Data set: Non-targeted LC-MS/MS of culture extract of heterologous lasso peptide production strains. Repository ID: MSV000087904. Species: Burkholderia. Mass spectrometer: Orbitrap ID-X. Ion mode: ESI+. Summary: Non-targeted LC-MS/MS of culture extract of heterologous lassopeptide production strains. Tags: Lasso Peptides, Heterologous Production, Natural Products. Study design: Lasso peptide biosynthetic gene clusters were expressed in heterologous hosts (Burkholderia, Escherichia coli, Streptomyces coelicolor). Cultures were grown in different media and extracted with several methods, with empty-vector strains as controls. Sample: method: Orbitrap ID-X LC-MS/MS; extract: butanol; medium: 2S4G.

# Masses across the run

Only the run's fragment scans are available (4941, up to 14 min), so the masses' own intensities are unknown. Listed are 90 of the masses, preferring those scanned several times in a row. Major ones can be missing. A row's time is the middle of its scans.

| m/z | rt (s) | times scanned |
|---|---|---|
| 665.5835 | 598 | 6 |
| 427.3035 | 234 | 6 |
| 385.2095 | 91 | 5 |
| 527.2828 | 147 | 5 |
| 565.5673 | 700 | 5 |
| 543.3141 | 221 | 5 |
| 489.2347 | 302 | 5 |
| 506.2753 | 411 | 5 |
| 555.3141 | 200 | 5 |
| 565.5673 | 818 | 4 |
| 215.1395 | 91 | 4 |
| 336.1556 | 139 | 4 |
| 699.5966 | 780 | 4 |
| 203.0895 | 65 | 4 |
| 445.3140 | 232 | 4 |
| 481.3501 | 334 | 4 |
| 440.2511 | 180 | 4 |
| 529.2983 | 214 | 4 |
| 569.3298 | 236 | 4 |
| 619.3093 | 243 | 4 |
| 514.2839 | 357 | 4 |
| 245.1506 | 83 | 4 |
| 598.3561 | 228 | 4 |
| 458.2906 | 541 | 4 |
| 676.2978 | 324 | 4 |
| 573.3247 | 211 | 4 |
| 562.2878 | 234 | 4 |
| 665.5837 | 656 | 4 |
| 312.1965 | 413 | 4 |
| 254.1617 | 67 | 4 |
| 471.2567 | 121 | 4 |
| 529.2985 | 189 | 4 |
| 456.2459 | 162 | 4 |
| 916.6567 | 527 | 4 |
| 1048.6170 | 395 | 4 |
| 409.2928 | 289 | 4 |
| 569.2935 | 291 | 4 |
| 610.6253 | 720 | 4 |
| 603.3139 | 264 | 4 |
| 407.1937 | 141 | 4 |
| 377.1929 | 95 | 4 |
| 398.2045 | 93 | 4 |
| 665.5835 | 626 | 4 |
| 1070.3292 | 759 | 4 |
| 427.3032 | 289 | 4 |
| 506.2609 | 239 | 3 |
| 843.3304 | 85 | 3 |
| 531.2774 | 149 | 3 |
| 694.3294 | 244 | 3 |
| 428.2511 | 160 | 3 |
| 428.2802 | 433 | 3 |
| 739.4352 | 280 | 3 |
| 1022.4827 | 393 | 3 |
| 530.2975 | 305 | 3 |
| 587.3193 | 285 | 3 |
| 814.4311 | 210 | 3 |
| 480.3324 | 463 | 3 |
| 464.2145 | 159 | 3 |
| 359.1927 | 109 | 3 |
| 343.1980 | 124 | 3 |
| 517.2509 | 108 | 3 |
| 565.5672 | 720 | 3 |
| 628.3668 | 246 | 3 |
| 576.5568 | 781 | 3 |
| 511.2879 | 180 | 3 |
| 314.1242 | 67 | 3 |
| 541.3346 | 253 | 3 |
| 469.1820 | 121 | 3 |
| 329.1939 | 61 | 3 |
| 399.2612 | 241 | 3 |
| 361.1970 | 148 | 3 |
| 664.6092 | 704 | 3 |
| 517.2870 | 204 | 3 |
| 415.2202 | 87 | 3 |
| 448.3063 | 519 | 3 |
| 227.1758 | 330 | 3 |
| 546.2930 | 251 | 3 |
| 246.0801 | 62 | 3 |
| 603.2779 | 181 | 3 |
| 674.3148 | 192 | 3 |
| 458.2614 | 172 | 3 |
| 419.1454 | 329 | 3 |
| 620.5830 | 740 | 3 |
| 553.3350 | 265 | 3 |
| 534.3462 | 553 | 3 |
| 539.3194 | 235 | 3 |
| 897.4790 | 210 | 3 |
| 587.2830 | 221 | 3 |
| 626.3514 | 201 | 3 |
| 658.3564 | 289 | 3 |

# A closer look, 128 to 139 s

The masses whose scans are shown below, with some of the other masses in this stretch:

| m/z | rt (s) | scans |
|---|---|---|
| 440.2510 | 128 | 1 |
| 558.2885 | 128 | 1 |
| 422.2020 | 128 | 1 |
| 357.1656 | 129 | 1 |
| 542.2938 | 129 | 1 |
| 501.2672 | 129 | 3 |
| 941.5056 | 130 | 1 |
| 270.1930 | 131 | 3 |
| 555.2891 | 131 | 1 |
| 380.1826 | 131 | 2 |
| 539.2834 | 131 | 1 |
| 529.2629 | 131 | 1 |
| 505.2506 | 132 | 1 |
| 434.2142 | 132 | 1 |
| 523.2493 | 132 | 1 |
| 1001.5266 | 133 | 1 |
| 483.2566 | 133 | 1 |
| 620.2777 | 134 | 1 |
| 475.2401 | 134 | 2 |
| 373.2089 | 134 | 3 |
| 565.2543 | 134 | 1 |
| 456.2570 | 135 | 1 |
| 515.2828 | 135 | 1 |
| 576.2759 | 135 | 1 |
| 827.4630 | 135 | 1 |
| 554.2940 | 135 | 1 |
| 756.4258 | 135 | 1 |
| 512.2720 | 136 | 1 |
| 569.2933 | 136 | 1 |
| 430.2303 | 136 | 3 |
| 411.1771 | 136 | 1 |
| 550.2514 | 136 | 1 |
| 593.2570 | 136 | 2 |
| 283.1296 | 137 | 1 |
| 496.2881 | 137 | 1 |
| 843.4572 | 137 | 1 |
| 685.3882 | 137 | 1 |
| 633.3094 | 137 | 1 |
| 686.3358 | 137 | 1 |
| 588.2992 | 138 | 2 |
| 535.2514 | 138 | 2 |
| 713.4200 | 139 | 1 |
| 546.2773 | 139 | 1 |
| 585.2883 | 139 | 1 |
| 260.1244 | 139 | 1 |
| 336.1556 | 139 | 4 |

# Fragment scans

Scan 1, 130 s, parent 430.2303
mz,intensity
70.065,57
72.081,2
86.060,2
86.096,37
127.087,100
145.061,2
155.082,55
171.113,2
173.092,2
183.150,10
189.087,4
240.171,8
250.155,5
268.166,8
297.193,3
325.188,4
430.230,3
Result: C18H32N5O7+; most likely C18H31N5O7 as [M+H]+. No structure assigned. Estimated probability 0.95. Class: Polypeptides.
Fragment ions:
70.065 = C4H8N+
86.096 = C5H12N+
127.087 = C6H11N2O+
155.082 = C7H11N2O2+
183.150 = C10H19N2O+
240.171 = C12H22N3O2+
250.155 = C13H20N3O2+
268.166 = C13H22N3O3+
325.188 = C15H25N4O4+
430.230 = C18H32N5O7+ precursor
Structure candidates for C18H31N5O7 [M+H]+, most likely first:
20% CC(C)CC(NC(=O)C1CCCN1C(=O)CN)C(=O)NCC(=O)NC(CO)C(=O)O
6% CCC(C)C(NC(=O)C1CCCN1C(=O)CN)C(=O)NCC(=O)NC(CO)C(=O)O
74% something else

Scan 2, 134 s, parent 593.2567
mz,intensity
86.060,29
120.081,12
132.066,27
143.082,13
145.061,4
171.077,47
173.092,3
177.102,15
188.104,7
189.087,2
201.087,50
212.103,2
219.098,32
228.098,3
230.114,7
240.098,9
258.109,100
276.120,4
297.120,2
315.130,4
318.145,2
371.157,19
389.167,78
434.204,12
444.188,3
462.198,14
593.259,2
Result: C26H37N6O10+; most likely C26H36N6O10 as [M+H]+. No structure assigned. Estimated probability 0.99.
Fragment ions:
86.060 = C4H8NO+
120.081 = C8H10N+
132.066 = C5H10NO3+
143.082 = C6H11N2O2+
145.061 = C5H9N2O3+
171.077 = C7H11N2O3+
177.102 = C10H13N2O+
188.104 = C7H14N3O3+
201.087 = C8H13N2O4+
219.098 = C8H15N2O5+
230.114 = C9H16N3O4+
240.098 = C10H14N3O4+
258.109 = C10H16N3O5+
276.120 = C10H18N3O6+
315.130 = C12H19N4O6+
371.157 = C15H23N4O7+
389.167 = C15H25N4O8+
462.198 = C21H28N5O7+
593.259 = C26H37N6O10+ precursor
Structure candidates for C26H36N6O10 [M+H]+, most likely first:
21% NCC(=O)NC(Cc1ccccc1)C(=O)N1CC(O)CC1C(=O)NCC(=O)NC(CO)C(=O)N1CC(O)CC1C(=O)O (in silico)
79% something else

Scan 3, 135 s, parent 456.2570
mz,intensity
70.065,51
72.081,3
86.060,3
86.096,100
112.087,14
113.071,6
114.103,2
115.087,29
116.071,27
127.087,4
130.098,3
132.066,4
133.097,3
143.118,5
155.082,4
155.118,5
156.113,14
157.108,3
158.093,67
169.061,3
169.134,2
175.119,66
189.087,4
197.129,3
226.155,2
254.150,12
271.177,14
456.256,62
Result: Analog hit: Pyroglutamylisoleucylarginine | CCC(C)C(NC(=O)C1CCC(=O)N1)C(=O)NC(CCCN=C(N)N)C(=O)O | [M+H]+ | delta +57.0215 | +C2H3NO. (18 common, 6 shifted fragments) So [M+H]+ of C19H33N7O6. The scaffold is a hypothesis.
Fragment ions:
70.065 = C4H8N+
72.081 = C4H10N+
86.096 = C5H12N+
112.087 = C5H10N3+
113.071 = C5H9N2O+
114.103 = C5H12N3+
115.087 = C5H11N2O+
116.071 = C5H10NO2+
127.087 = C6H11N2O+
130.098 = C5H12N3O+
133.097 = C5H13N2O2+
143.118 = C7H15N2O+
156.113 = C7H14N3O+
157.108 = C6H13N4O+
158.093 = C6H12N3O2+
169.134 = C9H17N2O+
175.119 = C6H15N4O2+
197.129 = C10H17N2O2+
226.155 = C11H20N3O2+
254.150 = C12H20N3O3+
271.177 = C12H23N4O3+
456.256 = C19H34N7O6+ precursor

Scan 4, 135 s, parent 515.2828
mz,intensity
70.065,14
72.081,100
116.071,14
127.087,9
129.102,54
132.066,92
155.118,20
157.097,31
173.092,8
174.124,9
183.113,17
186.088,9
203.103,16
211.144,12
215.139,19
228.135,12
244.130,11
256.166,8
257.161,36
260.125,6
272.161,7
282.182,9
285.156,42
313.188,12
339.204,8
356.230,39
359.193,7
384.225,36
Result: Best ion formula, uncertain: C22H39N6O8+. This scan alone may not settle the call. Estimated probability 0.75.
Fragment ions:
70.065 = C4H8N+
72.081 = C4H10N+
116.071 = C5H10NO2+
127.087 = C6H11N2O+
129.102 = C6H13N2O+
132.066 = C5H10NO3+
155.118 = C8H15N2O+
157.097 = C7H13N2O2+
173.092 = C7H13N2O3+
174.124 = C7H16N3O2+
183.113 = C9H15N2O2+
186.088 = C7H12N3O3+
203.103 = C8H15N2O4+
211.144 = C11H19N2O2+
215.139 = C10H19N2O3+
228.135 = C10H18N3O3+
244.130 = C10H18N3O4+
256.166 = C12H22N3O3+
257.161 = C11H21N4O3+
260.125 = C10H18N3O5+
272.161 = C12H22N3O4+
282.182 = C14H24N3O3+
285.156 = C12H21N4O4+
313.188 = C14H25N4O4+
339.204 = C16H27N4O4+
356.230 = C16H30N5O4+
359.193 = C15H27N4O6+
384.225 = C17H30N5O5+

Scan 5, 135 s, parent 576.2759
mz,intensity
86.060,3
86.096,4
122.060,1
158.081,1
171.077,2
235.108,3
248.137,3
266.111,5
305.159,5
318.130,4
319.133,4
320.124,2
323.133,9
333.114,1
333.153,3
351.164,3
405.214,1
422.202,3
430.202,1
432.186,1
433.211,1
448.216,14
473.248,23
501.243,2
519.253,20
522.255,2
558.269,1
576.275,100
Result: C24H39N7NaO8+; most likely C24H39N7O8 as [M+Na]+. No structure assigned. Estimated probability 0.94. Class: Polypeptides.
Fragment ions:
86.060 = C4H8NO+
86.096 = C5H12N+
122.060 = C7H8NO+
158.081 = C7H12NO3+
171.077 = C7H11N2O3+
235.108 = C12H15N2O3+
248.137 = C11H19N3NaO2+
266.111 = C10H17N3NaO4+
320.124 = C15H18N3O5+
323.133 = C12H20N4NaO5+
333.114 = C8H18N6NaO7+
351.164 = C14H24N4NaO5+
422.202 = C17H29N5NaO6+
430.202 = C14H29N7NaO7+
473.248 = C21H34N6NaO5+
501.243 = C22H34N6NaO6+
519.253 = C22H36N6NaO7+
576.275 = C24H39N7NaO8+ precursor

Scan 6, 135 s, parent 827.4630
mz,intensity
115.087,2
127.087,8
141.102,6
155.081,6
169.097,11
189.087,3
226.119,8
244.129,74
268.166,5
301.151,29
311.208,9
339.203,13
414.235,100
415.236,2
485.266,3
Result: C36H63N10O12+; most likely C18H31N5O6 as [2M+H]+. No structure assigned. Estimated probability 0.87. Class: Polypeptides. This ion alone may not settle the call.
Fragment ions:
127.087 = C6H11N2O+
141.102 = C7H13N2O+
155.081 = C7H11N2O2+
169.097 = C8H13N2O2+
226.119 = C10H16N3O3+
244.129 = C10H18N3O4+
268.166 = C13H22N3O3+
301.151 = C12H21N4O5+
311.208 = C15H27N4O3+

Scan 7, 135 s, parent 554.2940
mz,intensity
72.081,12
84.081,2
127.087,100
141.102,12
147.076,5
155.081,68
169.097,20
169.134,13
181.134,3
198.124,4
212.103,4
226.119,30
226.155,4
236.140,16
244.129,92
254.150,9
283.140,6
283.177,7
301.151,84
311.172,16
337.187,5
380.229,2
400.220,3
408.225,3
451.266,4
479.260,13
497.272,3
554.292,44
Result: Comes out with scan 5, and the two masses fit one molecule, C24H39N7O8, as [M+Na]+ there and [M+H]+ here. That would make the ion C24H40N7O8+.
Fragment ions:
72.081 = C4H10N+
127.087 = C6H11N2O+
141.102 = C7H13N2O+
147.076 = C5H11N2O3+
155.081 = C7H11N2O2+
169.097 = C8H13N2O2+
169.134 = C9H17N2O+
212.103 = C9H14N3O3+
226.119 = C10H16N3O3+
226.155 = C11H20N3O2+
236.140 = C12H18N3O2+
244.129 = C10H18N3O4+
254.150 = C12H20N3O3+
283.140 = C12H19N4O4+
283.177 = C13H23N4O3+
301.151 = C12H21N4O5+
311.172 = C14H23N4O4+
451.266 = C21H35N6O5+
479.260 = C22H35N6O6+
554.292 = C24H40N7O8+ precursor
Structure candidates for C24H39N7O8 [M+H]+, most likely first:
13% CC(NC(=O)C1CCCN1C(=O)CNC(=O)C(NC(=O)C1CCCN1C(=O)CN)C(C)C)C(=O)NCC(=O)O (in silico)
87% something else

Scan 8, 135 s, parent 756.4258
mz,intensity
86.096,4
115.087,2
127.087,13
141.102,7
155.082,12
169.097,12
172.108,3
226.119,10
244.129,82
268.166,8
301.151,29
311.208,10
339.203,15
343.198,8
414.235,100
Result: Fragments with one fitting formula: 169.097 C8H13N2O2+, 155.082 C7H11N2O2+, 141.102 C7H13N2O+, 127.087 C6H11N2O+.

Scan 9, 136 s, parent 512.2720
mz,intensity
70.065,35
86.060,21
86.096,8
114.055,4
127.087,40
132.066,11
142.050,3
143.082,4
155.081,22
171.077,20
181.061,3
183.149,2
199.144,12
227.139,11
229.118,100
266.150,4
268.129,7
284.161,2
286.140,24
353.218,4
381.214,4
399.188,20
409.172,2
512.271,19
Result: C23H38N5O8+; most likely C23H37N5O8 as [M+H]+. No structure assigned. Estimated probability 0.98.
Fragment ions:
70.065 = C4H8N+
86.060 = C4H8NO+
86.096 = C5H12N+
114.055 = C5H8NO2+
127.087 = C6H11N2O+
132.066 = C5H10NO3+
143.082 = C6H11N2O2+
155.081 = C7H11N2O2+
171.077 = C7H11N2O3+
199.144 = C10H19N2O2+
227.139 = C11H19N2O3+
229.118 = C10H17N2O4+
268.129 = C12H18N3O4+
286.140 = C12H20N3O5+
399.188 = C17H27N4O7+
512.271 = C23H38N5O8+ precursor

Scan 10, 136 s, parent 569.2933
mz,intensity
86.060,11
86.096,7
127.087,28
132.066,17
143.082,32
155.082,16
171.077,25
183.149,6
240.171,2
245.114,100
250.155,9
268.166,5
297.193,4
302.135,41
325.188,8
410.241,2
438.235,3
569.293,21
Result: Best ion formula, uncertain: C25H41N6O9+. Estimated probability 0.65.
Fragment ions:
86.060 = C4H8NO+
86.096 = C5H12N+
127.087 = C6H11N2O+
132.066 = C5H10NO3+
143.082 = C6H11N2O2+
155.082 = C7H11N2O2+
171.077 = C7H11N2O3+
183.149 = C10H19N2O+
245.114 = C10H17N2O5+
250.155 = C13H20N3O2+
268.166 = C13H22N3O3+
302.135 = C12H20N3O6+
325.188 = C15H25N4O4+
569.293 = C25H41N6O9+ precursor
Structure candidates for C25H40N6O9 [M+H]+, most likely first:
14% CC(C)CC(NC(=O)C1CCCN1C(=O)CN)C(=O)NCC(=O)N1CC(O)CC1C(=O)N1CC(O)CC1C(=O)O (in silico)
86% something else

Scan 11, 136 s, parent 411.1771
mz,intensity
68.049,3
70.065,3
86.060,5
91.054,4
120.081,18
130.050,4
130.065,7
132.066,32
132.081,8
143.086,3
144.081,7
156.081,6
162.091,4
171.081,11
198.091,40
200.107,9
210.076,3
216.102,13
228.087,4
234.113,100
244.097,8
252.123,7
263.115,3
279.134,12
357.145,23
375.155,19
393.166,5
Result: C19H27N2O8+; most likely C19H26N2O8 as [M+H]+. No structure assigned. Estimated probability 0.96. Class: Carboxylic acids and derivatives.
Fragment ions:
86.060 = C4H8NO+
120.081 = C8H10N+
130.065 = C9H8N+
132.066 = C5H10NO3+
132.081 = C9H10N+
144.081 = C10H10N+
156.081 = C11H10N+
162.091 = C10H12NO+
171.081 = C12H11O+
198.091 = C13H12NO+
200.107 = C13H14NO+
216.102 = C13H14NO2+
228.087 = C10H14NO5+
234.113 = C13H16NO3+
244.097 = C14H14NO3+
252.123 = C13H18NO4+
279.134 = C14H19N2O4+
357.145 = C19H21N2O5+
375.155 = C19H23N2O6+
393.166 = C19H25N2O7+

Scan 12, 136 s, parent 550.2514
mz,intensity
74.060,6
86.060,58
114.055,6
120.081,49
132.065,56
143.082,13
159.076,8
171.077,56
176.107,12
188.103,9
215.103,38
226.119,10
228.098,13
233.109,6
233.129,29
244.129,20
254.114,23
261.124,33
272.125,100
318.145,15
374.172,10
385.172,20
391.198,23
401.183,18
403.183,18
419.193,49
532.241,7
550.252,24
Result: C25H36N5O9+; most likely C25H35N5O9 as [M+H]+. No structure assigned. Estimated probability 0.99. Class: Carboxylic acids and derivatives.
Fragment ions:
74.060 = C3H8NO+
86.060 = C4H8NO+
114.055 = C5H8NO2+
120.081 = C8H10N+
132.065 = C5H10NO3+
143.082 = C6H11N2O2+
159.076 = C6H11N2O3+
171.077 = C7H11N2O3+
176.107 = C11H14NO+
188.103 = C7H14N3O3+
215.103 = C9H15N2O4+
226.119 = C10H16N3O3+
228.098 = C9H14N3O4+
233.129 = C13H17N2O2+
244.129 = C10H18N3O4+
254.114 = C11H16N3O4+
261.124 = C14H17N2O3+
272.125 = C11H18N3O5+
318.145 = C16H20N3O4+
374.172 = C19H24N3O5+
385.172 = C16H25N4O7+
391.198 = C19H27N4O5+
401.183 = C20H25N4O5+
403.183 = C16H27N4O8+
419.193 = C20H27N4O6+
532.241 = C25H34N5O8+
550.252 = C25H36N5O9+ precursor

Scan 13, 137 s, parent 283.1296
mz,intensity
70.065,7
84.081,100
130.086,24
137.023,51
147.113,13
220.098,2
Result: C13H19N2O5+; most likely C13H18N2O5 as [M+H]+. No structure assigned. Estimated probability 0.99.
Fragment ions:
70.065 = C4H8N+
84.081 = C5H10N+
130.086 = C6H12NO2+
137.023 = C7H5O3+
147.113 = C6H15N2O2+
Structure candidates for C13H18N2O5 [M+H]+, most likely first:
10% 6-amino-2-[(2,3-dihydroxybenzoyl)amino]hexanoic acid, NCCCCC(NC(=O)c1cccc(O)c1O)C(=O)O
10% 2-amino-6-[(2,3-dihydroxybenzoyl)amino]hexanoic acid, NC(CCCCNC(=O)c1cccc(O)c1O)C(=O)O
80% something else

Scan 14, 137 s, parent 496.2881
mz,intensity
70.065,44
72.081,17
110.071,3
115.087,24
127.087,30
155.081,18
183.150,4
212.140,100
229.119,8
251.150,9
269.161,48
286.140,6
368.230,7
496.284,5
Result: C22H38N7O6+; most likely C22H37N7O6 as [M+H]+. No structure assigned. Estimated probability 0.99.
Fragment ions:
70.065 = C4H8N+
72.081 = C4H10N+
115.087 = C5H11N2O+
127.087 = C6H11N2O+
155.081 = C7H11N2O2+
183.150 = C10H19N2O+
212.140 = C10H18N3O2+
229.119 = C10H17N2O4+
251.150 = C12H19N4O2+
269.161 = C12H21N4O3+
286.140 = C12H20N3O5+
368.230 = C17H30N5O4+
496.284 = C22H38N7O6+ precursor

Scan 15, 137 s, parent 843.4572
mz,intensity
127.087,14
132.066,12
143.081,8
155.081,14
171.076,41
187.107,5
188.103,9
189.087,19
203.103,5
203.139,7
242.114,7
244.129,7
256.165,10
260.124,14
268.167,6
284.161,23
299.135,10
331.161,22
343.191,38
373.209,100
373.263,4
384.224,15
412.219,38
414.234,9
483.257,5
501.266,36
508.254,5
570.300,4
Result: Fragments with one fitting formula: 171.076 C7H11N2O3+, 155.081 C7H11N2O2+, 143.081 C6H11N2O2+, 132.066 C5H10NO3+, 127.087 C6H11N2O+.

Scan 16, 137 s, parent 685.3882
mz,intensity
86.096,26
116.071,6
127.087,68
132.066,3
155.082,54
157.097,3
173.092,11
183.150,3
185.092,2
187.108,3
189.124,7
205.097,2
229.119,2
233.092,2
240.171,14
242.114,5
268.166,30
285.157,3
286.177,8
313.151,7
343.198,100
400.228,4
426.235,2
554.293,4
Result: C30H53N8O10+; most likely C15H26N4O5 as [2M+H]+. No structure assigned. Estimated probability 0.88. Class: Polypeptides. This ion alone may not settle the call.
Fragment ions:
86.096 = C5H12N+
116.071 = C5H10NO2+
127.087 = C6H11N2O+
155.082 = C7H11N2O2+
173.092 = C7H13N2O3+
189.124 = C8H17N2O3+
240.171 = C12H22N3O2+
268.166 = C13H22N3O3+

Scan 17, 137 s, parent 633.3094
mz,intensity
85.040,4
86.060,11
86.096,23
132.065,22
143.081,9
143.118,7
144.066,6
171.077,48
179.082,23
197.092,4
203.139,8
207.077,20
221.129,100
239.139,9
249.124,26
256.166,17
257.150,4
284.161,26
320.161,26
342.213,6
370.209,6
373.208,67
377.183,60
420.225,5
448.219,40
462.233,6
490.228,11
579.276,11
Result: Losses from the precursor: 3 H2O to 579.276. Fragments with one fitting formula: 171.077 C7H11N2O3+, 144.066 C6H10NO3+, 143.118 C7H15N2O+, 143.081 C6H11N2O2+, 132.065 C5H10NO3+, 86.096 C5H12N+, 86.060 C4H8NO+. Commonly read as 86.096 (leucine or isoleucine immonium), though other structures fit.

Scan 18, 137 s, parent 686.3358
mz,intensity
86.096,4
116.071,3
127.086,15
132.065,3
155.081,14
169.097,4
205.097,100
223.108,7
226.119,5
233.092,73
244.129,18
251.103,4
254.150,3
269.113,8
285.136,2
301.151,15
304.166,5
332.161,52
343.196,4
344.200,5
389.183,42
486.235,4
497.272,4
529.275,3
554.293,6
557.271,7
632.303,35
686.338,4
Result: Losses from the precursor: 3 H2O to 632.303. Fragments with one fitting formula: 155.081 C7H11N2O2+, 127.086 C6H11N2O+.

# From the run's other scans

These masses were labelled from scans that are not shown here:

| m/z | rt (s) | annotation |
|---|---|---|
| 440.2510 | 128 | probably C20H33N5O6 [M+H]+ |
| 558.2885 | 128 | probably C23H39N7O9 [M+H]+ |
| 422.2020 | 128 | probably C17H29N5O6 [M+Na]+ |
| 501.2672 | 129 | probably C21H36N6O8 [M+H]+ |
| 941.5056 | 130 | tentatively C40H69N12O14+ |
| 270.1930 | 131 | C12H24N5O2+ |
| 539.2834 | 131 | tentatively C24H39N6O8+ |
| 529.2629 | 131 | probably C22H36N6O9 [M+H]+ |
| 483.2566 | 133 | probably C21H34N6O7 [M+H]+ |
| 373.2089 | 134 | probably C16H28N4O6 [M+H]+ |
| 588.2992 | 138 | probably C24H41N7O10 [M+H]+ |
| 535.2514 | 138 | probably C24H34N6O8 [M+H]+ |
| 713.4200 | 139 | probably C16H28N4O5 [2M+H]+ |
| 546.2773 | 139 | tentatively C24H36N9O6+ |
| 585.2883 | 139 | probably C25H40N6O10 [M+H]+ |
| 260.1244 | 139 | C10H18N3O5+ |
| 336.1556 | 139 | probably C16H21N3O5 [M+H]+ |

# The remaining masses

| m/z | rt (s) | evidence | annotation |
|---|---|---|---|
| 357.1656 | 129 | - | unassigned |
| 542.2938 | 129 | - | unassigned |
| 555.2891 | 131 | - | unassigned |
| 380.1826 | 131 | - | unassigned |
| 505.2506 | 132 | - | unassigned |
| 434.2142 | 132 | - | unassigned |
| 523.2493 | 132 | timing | probably [M+Na]+ of the molecule that gives 501.2672 (C21H36N6O8) |
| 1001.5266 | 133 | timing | probably [2M+H]+ of the molecule that gives 501.2672 (C21H36N6O8) |
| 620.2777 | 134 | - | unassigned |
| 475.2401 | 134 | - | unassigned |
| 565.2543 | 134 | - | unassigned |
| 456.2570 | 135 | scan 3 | probably C19H33N7O6 [M+H]+ |
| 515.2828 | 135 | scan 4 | tentatively C22H39N6O8+ |
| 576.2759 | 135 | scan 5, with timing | probably [M+Na]+ of the molecule that gives 554.2940 (C24H39N7O8) |
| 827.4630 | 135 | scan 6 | probably C18H31N5O6 [2M+H]+ |
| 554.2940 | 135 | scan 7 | probably C24H39N7O8 [M+H]+ |
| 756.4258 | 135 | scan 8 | unassigned |
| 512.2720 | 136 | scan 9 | probably C23H37N5O8 [M+H]+ |
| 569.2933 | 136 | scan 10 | tentatively C25H41N6O9+ |
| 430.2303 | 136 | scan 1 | probably C18H31N5O7 [M+H]+ |
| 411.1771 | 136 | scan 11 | probably C19H26N2O8 [M+H]+ |
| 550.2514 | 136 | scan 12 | probably C25H35N5O9 [M+H]+ |
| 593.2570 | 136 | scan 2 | probably C26H36N6O10 [M+H]+ |
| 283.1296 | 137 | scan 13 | probably C13H18N2O5 [M+H]+ |
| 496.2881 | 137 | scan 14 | probably C22H37N7O6 [M+H]+ |
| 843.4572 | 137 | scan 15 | unassigned |
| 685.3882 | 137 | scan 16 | probably C15H26N4O5 [2M+H]+ |
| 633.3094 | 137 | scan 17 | unassigned |
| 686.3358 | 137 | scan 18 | unassigned |

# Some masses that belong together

- At 129 s, 3 masses probably come from one molecule, C21H36N6O8: 501.2672 [M+H]+, 523.2493 [M+Na]+ and 1001.5266 [2M+H]+.
- At 135 s, 2 masses probably come from one molecule, C24H39N7O8: 554.2940 [M+H]+ and 576.2759 [M+Na]+.